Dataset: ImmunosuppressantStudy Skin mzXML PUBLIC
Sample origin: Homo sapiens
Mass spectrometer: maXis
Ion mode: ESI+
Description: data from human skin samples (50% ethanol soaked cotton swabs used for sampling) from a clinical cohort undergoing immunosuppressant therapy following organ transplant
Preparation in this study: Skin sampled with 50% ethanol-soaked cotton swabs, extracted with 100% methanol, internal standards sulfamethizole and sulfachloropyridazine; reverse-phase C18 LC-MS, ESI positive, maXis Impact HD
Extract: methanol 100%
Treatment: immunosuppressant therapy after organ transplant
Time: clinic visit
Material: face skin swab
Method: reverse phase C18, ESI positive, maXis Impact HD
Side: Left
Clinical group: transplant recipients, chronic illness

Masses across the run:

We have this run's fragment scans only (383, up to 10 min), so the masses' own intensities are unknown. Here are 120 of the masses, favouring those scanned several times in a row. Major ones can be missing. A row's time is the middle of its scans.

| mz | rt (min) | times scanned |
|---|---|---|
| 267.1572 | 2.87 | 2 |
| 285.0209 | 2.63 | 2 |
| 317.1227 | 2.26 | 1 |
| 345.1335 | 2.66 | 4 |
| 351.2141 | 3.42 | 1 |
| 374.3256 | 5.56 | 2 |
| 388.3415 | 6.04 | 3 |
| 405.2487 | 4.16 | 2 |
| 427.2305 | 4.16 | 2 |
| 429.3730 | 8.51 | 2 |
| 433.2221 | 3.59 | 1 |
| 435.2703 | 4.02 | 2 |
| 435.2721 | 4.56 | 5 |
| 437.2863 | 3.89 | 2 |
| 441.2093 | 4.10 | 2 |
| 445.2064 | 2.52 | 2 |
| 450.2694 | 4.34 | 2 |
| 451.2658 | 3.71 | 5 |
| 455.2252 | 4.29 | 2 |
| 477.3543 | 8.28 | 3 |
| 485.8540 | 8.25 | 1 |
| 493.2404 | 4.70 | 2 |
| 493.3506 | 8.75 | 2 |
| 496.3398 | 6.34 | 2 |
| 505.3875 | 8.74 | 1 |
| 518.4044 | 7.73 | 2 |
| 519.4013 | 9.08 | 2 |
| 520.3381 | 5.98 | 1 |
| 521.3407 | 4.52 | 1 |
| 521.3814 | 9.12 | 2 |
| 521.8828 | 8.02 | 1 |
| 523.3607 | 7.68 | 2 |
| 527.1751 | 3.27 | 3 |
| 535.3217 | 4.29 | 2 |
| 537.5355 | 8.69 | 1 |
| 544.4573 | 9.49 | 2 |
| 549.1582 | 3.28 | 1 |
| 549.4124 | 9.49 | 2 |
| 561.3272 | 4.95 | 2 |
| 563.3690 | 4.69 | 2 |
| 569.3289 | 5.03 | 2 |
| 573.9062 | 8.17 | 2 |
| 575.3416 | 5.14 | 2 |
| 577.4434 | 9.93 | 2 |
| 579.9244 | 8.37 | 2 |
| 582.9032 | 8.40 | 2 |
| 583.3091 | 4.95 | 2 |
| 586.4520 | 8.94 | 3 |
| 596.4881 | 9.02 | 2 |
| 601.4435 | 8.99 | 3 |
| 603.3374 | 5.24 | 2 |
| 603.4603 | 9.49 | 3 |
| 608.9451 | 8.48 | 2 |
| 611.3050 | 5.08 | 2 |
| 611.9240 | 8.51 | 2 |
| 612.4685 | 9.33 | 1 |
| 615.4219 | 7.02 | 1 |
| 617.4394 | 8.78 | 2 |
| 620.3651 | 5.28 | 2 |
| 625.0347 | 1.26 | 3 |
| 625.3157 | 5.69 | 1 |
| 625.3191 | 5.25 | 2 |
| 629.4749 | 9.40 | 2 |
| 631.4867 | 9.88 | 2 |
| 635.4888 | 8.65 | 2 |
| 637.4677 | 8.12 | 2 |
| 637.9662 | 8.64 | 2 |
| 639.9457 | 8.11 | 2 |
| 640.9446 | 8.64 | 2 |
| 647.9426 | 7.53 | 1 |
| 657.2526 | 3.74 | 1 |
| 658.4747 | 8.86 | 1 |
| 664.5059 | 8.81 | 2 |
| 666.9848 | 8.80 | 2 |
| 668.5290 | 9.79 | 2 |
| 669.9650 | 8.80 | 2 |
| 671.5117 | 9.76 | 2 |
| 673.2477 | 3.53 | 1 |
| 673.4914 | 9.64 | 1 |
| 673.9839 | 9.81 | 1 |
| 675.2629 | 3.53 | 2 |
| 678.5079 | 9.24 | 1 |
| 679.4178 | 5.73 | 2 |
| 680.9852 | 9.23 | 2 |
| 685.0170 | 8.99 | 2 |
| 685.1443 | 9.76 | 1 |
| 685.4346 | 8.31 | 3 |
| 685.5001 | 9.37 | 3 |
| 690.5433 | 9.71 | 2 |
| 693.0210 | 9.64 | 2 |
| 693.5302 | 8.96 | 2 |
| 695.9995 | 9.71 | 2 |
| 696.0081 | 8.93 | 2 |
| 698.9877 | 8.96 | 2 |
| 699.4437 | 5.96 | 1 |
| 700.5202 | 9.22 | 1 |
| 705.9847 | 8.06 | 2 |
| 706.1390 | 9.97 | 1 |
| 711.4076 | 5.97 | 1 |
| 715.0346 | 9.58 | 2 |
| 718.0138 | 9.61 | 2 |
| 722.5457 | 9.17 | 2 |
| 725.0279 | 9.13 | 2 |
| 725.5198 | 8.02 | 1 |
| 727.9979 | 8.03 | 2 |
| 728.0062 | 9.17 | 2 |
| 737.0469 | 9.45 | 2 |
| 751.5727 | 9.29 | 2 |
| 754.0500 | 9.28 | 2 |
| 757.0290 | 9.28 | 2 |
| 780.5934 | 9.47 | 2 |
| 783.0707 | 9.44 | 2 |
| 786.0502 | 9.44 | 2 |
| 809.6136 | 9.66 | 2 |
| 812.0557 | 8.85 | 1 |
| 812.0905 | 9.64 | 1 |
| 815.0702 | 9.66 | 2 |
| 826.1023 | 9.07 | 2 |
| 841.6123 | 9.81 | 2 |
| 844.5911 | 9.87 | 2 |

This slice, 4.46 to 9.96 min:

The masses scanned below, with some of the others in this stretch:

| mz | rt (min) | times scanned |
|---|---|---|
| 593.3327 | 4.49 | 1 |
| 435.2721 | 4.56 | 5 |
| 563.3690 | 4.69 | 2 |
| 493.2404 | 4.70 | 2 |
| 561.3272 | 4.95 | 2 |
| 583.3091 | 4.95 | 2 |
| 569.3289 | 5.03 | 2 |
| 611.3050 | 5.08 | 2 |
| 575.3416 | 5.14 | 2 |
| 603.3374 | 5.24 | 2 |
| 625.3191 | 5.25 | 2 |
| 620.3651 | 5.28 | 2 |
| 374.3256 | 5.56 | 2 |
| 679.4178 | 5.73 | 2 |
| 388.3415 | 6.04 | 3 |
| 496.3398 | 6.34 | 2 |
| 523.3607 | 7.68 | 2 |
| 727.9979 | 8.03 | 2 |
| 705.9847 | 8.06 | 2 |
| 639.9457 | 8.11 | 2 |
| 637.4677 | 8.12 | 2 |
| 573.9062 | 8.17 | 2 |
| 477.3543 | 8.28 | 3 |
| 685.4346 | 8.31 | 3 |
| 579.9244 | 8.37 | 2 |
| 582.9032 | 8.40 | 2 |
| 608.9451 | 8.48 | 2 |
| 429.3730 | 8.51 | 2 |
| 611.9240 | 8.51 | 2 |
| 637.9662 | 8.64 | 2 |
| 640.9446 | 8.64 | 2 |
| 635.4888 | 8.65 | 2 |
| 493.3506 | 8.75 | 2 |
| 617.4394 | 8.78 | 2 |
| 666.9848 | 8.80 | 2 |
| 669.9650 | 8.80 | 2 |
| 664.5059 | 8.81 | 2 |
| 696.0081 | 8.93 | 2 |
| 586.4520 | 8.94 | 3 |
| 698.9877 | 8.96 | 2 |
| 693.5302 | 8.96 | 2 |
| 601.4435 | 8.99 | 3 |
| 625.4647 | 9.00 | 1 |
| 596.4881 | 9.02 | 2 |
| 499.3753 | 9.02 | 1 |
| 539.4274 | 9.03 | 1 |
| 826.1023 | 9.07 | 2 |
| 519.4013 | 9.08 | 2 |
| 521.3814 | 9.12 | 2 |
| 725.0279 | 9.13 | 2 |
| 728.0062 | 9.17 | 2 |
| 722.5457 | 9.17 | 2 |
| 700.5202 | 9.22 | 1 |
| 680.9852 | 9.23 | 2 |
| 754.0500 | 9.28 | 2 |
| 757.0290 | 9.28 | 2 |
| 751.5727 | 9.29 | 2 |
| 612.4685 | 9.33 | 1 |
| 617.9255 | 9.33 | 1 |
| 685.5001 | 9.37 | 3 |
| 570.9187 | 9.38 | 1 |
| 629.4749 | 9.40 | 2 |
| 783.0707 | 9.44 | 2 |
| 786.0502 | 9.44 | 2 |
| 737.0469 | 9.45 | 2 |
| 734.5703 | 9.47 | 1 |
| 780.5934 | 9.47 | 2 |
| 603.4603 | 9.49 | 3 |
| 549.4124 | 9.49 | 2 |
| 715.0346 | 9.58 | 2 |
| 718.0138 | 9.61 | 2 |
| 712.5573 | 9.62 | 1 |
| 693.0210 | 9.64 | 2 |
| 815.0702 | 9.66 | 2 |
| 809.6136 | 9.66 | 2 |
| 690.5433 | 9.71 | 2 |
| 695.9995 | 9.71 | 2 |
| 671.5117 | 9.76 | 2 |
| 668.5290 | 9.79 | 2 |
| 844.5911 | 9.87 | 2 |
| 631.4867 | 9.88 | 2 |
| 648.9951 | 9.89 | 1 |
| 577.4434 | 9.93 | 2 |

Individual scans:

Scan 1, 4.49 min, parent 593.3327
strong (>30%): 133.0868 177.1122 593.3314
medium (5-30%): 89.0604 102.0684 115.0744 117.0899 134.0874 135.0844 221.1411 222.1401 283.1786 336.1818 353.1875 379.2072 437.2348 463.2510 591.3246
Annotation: Fragments with one fitting formula: 133.0868 C6H13O3+, 89.0604 C4H9O2+. No formula scored well. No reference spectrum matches.

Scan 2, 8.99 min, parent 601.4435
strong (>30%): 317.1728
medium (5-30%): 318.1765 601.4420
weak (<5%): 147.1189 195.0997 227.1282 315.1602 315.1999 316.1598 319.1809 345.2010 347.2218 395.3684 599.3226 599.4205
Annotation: Best ion formula, uncertain: C37H61O6+. A better scan would help confirm this. (p = 0.77).
Peak assignments:
- 601.4420 precursor
- 317.1728 C19H25O4+

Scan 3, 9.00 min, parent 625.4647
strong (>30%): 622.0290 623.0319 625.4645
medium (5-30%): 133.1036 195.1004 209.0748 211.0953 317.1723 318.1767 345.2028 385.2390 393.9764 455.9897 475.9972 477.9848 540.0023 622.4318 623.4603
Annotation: Best ion formula, uncertain: C34H66NaO8+. Another ion of the same compound would help confirm this. Some main peaks are unassigned, so the spectrum may be mixed.

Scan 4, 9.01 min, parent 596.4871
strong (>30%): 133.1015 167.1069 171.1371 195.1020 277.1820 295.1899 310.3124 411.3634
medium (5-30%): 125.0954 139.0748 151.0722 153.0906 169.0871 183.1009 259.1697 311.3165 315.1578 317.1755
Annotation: Ion formula C35H66NO6+; adduct and structure open. A better scan would help confirm this. (p = 0.93).
Peak assignments:
- 317.1755 C19H25O4+
- 310.3124 C20H40NO+
- 295.1899 C17H27O4+
- 277.1820 C20H23N+•
- 259.1697 C17H23O2+
- 195.1020 C11H15O3+
- 183.1009 C10H15O3+
- 171.1371 C10H19O2+
- 167.1069 C10H15O2+
- 153.0906 C9H13O2+
- 139.0748 C8H11O2+
- 133.1015 C10H13+
- 125.0954 C8H13O+

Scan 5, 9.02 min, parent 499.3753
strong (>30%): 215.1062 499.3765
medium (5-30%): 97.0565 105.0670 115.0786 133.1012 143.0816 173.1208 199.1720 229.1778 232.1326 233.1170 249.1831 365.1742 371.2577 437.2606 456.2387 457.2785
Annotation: Best ion formula, uncertain: C30H52NaO4+. (p = 0.66).
Peak assignments:
- 499.3765 precursor
- 371.2577 C22H36NaO3+
- 249.1831 C14H26NaO2+
- 233.1170 C14H17O3+
- 215.1062 C14H15O2+
- 133.1012 C10H13+

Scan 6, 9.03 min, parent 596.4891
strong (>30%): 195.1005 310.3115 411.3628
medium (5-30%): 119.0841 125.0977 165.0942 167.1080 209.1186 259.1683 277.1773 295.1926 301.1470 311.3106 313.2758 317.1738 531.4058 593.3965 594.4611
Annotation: Ion formula C35H66NO6+; adduct and structure open. A better scan would help confirm this.

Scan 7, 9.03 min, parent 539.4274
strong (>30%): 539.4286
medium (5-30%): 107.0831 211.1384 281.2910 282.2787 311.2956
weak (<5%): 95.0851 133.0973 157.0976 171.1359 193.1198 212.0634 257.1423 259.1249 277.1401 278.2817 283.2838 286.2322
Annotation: Fragments with one fitting formula: 95.0851 C7H11+. No formula scored well. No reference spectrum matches.

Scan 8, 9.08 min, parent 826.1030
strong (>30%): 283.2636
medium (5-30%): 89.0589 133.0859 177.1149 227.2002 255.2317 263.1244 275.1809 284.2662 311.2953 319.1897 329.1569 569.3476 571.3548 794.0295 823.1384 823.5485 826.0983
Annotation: Fragments with one fitting formula: 89.0589 C4H9O2+. No formula scored well. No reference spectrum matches.

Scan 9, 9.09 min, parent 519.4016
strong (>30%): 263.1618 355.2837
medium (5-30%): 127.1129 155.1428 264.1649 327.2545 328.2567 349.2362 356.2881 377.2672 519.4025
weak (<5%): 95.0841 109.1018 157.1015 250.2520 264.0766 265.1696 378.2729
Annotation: Likely formula C30H56O5 ([M+Na]+, ion C30H56NaO5+). (p = 0.92). Class: Fatty Acyls. A better scan would help confirm this.
Peak assignments:
- 519.4025 precursor
- 377.2672 C21H38NaO4+
- 349.2362 C19H34NaO4+
- 327.2545 C19H35O4+
- 263.1618 C14H24NaO3+
- 155.1428 C10H19O+

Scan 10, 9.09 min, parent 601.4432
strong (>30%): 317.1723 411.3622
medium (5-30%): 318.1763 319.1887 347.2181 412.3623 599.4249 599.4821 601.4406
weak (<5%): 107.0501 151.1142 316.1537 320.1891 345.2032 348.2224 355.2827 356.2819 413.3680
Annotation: Best ion formula, uncertain: C37H61O6+. A better scan would help confirm this.

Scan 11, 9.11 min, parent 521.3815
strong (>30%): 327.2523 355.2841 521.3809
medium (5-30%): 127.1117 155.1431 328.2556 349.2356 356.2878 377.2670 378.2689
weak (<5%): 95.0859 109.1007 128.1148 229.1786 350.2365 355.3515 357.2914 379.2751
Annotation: Best ion formula, uncertain: C29H54NaO6+.
Peak assignments:
- 521.3809 precursor
- 377.2670 C21H38NaO4+
- 349.2356 C19H34NaO4+
- 155.1431 C10H19O+
- 127.1117 C8H15O+
- 109.1007 C8H13+
- 95.0859 C7H11+

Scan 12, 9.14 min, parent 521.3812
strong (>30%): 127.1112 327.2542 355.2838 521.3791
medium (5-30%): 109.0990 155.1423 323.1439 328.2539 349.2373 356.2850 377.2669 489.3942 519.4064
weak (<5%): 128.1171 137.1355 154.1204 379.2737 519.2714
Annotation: Best ion formula, uncertain: C29H54NaO6+.
Peak assignments:
- 521.3791 precursor
- 377.2669 C21H38NaO4+
- 349.2373 C19H34NaO4+
- 327.2542 C19H35O4+
- 155.1423 C10H19O+
- 127.1112 C8H15O+

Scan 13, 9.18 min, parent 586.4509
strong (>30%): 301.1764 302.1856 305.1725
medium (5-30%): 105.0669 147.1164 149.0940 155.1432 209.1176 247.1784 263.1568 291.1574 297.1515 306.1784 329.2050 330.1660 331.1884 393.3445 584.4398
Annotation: Fragments with one fitting formula: 147.1164 C11H15+. No formula scored well. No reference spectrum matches.

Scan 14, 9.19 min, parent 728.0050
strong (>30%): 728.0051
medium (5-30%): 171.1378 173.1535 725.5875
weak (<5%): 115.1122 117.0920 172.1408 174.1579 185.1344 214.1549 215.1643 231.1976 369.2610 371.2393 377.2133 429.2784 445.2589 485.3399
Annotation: Fragments with one fitting formula: 117.0920 C6H13O2+, 115.1122 C7H15O+. No formula scored well. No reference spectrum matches.

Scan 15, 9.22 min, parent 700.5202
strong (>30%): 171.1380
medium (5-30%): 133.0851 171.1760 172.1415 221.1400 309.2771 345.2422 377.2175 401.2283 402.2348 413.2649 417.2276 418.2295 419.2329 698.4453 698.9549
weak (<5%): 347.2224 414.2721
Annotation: Best ion formula, uncertain: C35H74NO12+. (p = 0.53).
Peak assignments:
- 414.2721 C18H40NO9+
- 402.2348 C16H36NO10+
- 377.2175 C18H33O8+
- 347.2224 C21H31O4+
- 345.2422 C22H33O3+
- 309.2771 C20H37O2+
- 171.1380 C10H19O2+
- 133.0851 C6H13O3+

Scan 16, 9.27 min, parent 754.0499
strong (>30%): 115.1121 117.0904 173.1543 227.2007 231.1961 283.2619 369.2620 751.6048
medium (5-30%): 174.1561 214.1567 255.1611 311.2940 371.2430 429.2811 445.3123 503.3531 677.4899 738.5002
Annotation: Fragments with one fitting formula: 173.1543 C10H21O2+, 115.1121 C7H15O+. No formula scored well. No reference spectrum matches.

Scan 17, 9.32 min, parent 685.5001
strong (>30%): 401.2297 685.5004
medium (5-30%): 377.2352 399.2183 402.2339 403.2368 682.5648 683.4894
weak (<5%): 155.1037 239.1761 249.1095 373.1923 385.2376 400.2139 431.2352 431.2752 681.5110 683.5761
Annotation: Best ion formula, uncertain: C40H70NaO7+. (p = 0.64).
Peak assignments:
- 685.5004 precursor
- 401.2297 C22H34NaO5+
- 385.2376 C22H34NaO4+

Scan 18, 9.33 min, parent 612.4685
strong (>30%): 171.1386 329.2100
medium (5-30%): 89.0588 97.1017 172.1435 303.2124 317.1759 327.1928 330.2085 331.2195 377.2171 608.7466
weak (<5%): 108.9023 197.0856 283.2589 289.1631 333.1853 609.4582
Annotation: [M+NH4]+ of C31H62O10; best candidate, uncertain: CCCCCCCOCCOCCOCCOCCOCCOCCOCCOCCOC(=O)CCCCCCC. A better scan would help confirm this. (p = 0.55).
Chance of each structure for C31H62O10 [M+NH4]+:
- CCCCCCCOCCOCCOCCOCCOCCOCCOCCOCCOC(=O)CCCCCCC (0.55)
- CCCCCCCOCCOCCOCCOCCOCCOCCOCCOCCOC(=O)C(CC)CCCC (0.05)
- none of these (0.40)
Peak assignments:
- 330.2085 C20H28NO3+
- 329.2100 C21H29O3+
- 317.1759 C19H25O4+
- 303.2124 C23H27+
- 289.1631 C14H25O6+
- 171.1386 C10H19O2+
- 97.1017 C7H13+
- 89.0588 C4H9O2+

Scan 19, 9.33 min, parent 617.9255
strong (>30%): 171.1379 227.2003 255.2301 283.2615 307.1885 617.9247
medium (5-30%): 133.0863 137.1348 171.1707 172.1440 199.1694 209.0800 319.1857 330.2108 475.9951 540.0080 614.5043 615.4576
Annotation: Fragments with one fitting formula: 133.0863 C6H13O3+. No formula scored well. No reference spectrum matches.

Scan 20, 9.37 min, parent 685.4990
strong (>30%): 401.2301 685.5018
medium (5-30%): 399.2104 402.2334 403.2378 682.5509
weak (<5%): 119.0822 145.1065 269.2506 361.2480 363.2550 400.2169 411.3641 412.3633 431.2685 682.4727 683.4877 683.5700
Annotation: Best ion formula, uncertain: C40H70NaO7+. (p = 0.64).
Peak assignments:
- 685.5018 precursor
- 401.2301 C22H34NaO5+

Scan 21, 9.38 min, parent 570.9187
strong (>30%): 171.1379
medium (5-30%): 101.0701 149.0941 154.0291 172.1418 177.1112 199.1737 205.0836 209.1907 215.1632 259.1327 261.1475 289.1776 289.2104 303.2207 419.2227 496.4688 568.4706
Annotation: Fragments with one fitting formula: 101.0701 C4H9N2O+. No formula scored well. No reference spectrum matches.

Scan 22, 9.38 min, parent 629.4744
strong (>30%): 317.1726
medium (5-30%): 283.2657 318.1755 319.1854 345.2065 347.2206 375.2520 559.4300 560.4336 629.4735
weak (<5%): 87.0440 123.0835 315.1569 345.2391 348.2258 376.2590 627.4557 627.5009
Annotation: Best ion formula, uncertain: C37H66NaO6+. Another ion of the same compound would help confirm this. (p = 0.70).
Peak assignments:
- 629.4735 precursor
- 559.4300 C33H60NaO5+
- 345.2065 C21H29O4+
- 317.1726 C17H26NaO4+
- 315.1569 C17H24NaO4+
- 87.0440 C4H7O2+

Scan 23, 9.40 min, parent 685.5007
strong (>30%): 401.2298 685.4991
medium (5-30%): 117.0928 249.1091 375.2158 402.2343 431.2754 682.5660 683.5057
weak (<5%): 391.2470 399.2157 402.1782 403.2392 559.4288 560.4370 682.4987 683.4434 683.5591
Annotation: Best ion formula, uncertain: C40H70NaO7+. (p = 0.53).
Peak assignments:
- 685.4991 precursor
- 431.2754 C24H40NaO5+
- 401.2298 C22H34NaO5+
- 249.1091 C12H18NaO4+

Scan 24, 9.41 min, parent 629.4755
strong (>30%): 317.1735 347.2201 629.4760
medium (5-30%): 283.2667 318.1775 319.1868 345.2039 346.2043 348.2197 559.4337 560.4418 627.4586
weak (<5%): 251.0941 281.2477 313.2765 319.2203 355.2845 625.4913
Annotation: Tentatively CCCCCCCCCCCCCCC(O)C1CCC(C2CCC(C(O)CCCCCCCCC3=CC(C)OC3=O)O2)O1 or a related isomer (C37H66O6, [M+Na]+). (p = 0.51). Class: Fatty Acyls. Another ion of the same compound would help confirm this.
Peak assignments:
- 629.4760 precursor
- 345.2039 C19H30NaO4+
- 319.1868 C17H28NaO4+

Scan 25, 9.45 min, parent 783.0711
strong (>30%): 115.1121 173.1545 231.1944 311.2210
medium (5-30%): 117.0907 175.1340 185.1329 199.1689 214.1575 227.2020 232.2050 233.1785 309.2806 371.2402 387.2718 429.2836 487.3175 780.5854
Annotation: Fragments with one fitting formula: 173.1545 C10H21O2+, 115.1121 C7H15O+. No formula scored well. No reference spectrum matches.

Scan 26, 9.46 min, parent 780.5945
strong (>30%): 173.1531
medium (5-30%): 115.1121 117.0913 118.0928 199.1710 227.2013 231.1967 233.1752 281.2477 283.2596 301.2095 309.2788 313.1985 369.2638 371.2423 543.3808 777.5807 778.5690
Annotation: Fragments with one fitting formula: 117.0913 C6H13O2+, 115.1121 C7H15O+. No formula scored well. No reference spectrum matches.

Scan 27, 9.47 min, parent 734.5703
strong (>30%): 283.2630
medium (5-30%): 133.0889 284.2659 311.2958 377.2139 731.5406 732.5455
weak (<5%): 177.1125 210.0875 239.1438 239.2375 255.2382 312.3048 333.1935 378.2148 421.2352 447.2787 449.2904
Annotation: A weak lead: PA 37:1, C40H77O8P, [M+NH4]+. (p = 0.56).
Peak assignments:
- 311.2958 C20H39O2+
- 283.2630 C18H35O2+

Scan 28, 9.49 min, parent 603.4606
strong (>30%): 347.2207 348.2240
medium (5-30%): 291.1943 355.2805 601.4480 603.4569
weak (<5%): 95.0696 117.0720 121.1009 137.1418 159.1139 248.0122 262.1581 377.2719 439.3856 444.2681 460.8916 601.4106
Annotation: Best ion formula, uncertain: C37H63O6+. A better scan would help confirm this. (p = 0.79).
Peak assignments:
- 603.4569 precursor
- 347.2207 C21H31O4+
- 291.1943 C18H27O3+
- 121.1009 C9H13+

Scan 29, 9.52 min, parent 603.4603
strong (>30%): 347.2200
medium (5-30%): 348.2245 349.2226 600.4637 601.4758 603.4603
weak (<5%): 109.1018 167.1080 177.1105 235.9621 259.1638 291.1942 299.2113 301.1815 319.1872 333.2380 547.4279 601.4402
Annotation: Best ion formula, uncertain: C37H63O6+. A better scan would help confirm this. (p = 0.79).
Peak assignments:
- 603.4603 precursor
- 347.2200 C21H31O4+
- 291.1942 C18H27O3+

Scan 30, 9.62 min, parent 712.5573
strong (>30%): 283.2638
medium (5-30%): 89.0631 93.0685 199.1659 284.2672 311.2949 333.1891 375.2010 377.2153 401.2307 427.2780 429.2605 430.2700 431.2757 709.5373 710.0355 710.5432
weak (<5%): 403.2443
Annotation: Best ion formula, uncertain: C37H78NO11+. (p = 0.53).
Peak assignments:
- 377.2153 C18H33O8+
- 375.2010 C18H31O8+
- 333.1891 C16H29O7+
- 311.2949 C20H39O2+
- 283.2638 C18H35O2+

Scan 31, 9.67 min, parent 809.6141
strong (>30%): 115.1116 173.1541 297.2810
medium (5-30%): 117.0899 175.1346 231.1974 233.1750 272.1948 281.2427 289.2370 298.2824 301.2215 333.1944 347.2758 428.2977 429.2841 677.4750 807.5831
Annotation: Fragments with one fitting formula: 173.1541 C10H21O2+. No formula scored well. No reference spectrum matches.

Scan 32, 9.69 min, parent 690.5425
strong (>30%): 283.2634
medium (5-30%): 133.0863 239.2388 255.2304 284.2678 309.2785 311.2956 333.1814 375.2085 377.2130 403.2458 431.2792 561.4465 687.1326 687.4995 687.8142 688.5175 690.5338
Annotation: Best ion formula, uncertain: C38H77NO7P+. (p = 0.64).
Chance of each structure for C38H76NO7P [M+H]+:
- CCCCCCCCCCCCCCCC(=O)CCC(COP(=O)(O)OCCN)OC(=O)CCCCCCCCCCCCCCC (0.06)
- none of these (0.94)
Peak assignments:
- 561.4465 C35H62O3P+
- 333.1814 C16H30O5P+
- 311.2956 C20H39O2+
- 309.2785 C20H37O2+
- 283.2634 C18H35O2+
- 255.2304 C16H31O2+

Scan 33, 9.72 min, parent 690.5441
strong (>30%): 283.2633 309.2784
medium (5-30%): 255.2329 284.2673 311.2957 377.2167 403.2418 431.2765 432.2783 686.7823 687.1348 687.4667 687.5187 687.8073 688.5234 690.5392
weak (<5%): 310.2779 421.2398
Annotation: Best ion formula, uncertain: C38H77NO7P+. (p = 0.64).
Peak assignments:
- 690.5392 precursor
- 311.2957 C20H39O2+
- 309.2784 C20H37O2+
- 283.2633 C18H35O2+
- 255.2329 C16H31O2+

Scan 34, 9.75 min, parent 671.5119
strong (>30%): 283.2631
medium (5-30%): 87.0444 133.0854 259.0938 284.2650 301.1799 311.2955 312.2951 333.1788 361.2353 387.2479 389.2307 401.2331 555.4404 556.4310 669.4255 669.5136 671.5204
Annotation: Fragments with one fitting formula: 87.0444 C4H7O2+. No formula scored well. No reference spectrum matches.

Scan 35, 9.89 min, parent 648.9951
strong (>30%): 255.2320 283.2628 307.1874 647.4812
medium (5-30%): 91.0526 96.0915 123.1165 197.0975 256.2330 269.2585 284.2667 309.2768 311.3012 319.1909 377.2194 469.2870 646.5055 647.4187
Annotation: Fragments with one fitting formula: 123.1165 C9H15+. No formula scored well. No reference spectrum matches.

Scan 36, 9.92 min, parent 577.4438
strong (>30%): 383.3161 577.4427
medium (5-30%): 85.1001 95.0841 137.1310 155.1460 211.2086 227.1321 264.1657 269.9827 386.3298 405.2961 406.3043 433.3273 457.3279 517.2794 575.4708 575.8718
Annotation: Best ion formula, uncertain: C33H62NaO6+.

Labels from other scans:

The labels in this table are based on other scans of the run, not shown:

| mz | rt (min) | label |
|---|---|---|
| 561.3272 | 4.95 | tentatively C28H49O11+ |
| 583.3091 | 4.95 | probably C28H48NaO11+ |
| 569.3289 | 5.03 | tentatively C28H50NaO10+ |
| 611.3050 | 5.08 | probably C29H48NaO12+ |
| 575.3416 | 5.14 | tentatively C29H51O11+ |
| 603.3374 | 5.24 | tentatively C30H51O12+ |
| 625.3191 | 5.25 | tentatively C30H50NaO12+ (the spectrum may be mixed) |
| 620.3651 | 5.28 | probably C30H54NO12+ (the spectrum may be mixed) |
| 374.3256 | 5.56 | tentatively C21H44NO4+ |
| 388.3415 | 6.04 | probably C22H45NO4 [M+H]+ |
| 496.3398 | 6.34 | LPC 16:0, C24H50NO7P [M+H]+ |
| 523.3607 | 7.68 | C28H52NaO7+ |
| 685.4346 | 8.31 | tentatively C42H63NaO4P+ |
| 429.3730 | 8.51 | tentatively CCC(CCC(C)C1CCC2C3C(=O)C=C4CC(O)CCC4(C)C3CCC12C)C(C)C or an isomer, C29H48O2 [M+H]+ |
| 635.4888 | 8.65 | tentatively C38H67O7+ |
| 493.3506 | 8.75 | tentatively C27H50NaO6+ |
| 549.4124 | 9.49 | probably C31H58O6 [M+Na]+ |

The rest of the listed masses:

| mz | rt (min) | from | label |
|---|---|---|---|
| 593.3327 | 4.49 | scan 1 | unknown |
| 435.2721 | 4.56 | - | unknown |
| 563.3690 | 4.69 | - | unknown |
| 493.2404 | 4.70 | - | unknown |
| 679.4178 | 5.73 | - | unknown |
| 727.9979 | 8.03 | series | probably an ethoxylated polymer, in a series with steps of C2H4O |
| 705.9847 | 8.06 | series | probably an ethoxylated polymer, in a series with steps of C2H4O |
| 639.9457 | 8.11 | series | probably an ethoxylated polymer, in a series with steps of C2H4O |
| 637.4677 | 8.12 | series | probably an ethoxylated polymer, in a series with steps of C2H4O |
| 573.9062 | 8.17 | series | probably an ethoxylated polymer, in a series with steps of C2H4O |
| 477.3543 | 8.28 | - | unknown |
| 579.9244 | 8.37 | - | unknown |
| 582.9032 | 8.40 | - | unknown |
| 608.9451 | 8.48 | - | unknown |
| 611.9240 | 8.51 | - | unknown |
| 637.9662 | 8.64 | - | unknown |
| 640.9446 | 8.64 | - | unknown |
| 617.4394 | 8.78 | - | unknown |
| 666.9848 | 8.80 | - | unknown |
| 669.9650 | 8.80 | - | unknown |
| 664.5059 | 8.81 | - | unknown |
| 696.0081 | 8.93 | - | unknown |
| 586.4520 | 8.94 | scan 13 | unknown |
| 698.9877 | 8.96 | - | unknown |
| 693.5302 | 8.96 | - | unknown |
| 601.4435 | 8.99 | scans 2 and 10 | tentatively C37H61O6+ |
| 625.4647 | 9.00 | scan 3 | tentatively C34H66NaO8+ (the spectrum may be mixed) |
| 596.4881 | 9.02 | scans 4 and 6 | probably C35H66NO6+ |
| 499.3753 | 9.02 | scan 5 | tentatively C30H52NaO4+ |
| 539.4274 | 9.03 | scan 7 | unknown |
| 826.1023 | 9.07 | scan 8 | unknown |
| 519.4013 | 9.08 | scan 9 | probably C30H56O5 [M+Na]+ |
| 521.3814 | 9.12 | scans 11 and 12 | tentatively C29H54NaO6+ |
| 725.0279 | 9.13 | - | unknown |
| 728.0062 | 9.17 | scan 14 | unknown |
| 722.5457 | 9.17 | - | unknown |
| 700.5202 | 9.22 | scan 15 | tentatively C35H74NO12+ |
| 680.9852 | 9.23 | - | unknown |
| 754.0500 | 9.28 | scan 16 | unknown |
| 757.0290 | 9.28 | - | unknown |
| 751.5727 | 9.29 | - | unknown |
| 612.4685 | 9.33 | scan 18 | tentatively CCCCCCCOCCOCCOCCOCCOCCOCCOCCOCCOC(=O)CCCCCCC, C31H62O10 [M+NH4]+, usually a lab contaminant |
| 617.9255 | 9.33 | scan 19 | unknown |
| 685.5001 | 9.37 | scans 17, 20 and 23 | tentatively C40H70NaO7+ |
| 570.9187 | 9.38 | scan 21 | unknown |
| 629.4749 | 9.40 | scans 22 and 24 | tentatively CCCCCCCCCCCCCCC(O)C1CCC(C2CCC(C(O)CCCCCCCCC3=CC(C)OC3=O)O2)O1 or an isomer, C37H66O6 [M+Na]+ |
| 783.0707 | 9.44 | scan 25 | unknown |
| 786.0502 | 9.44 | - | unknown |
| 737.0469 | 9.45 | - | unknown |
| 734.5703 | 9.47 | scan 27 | tentatively PA 37:1, C40H77O8P [M+NH4]+, though it lies in a PEG-type series |
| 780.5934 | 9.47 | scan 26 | unknown |
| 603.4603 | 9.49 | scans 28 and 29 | tentatively C37H63O6+ |
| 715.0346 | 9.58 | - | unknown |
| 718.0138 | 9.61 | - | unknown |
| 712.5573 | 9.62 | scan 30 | tentatively C37H78NO11+, in a PEG-type series, so probably a contaminant |
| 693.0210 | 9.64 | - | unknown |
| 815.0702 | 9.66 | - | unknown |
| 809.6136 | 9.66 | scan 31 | unknown |
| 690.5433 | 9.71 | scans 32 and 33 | tentatively C38H77NO7P+, in a PEG-type series, so probably a contaminant |
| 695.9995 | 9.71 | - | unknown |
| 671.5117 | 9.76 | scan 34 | unknown |
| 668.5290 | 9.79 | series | probably an ethoxylated polymer, in a series with steps of C2H4O |
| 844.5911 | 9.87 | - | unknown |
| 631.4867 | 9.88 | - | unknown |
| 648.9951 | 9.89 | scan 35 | unknown |
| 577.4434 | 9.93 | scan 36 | tentatively C33H62NaO6+ |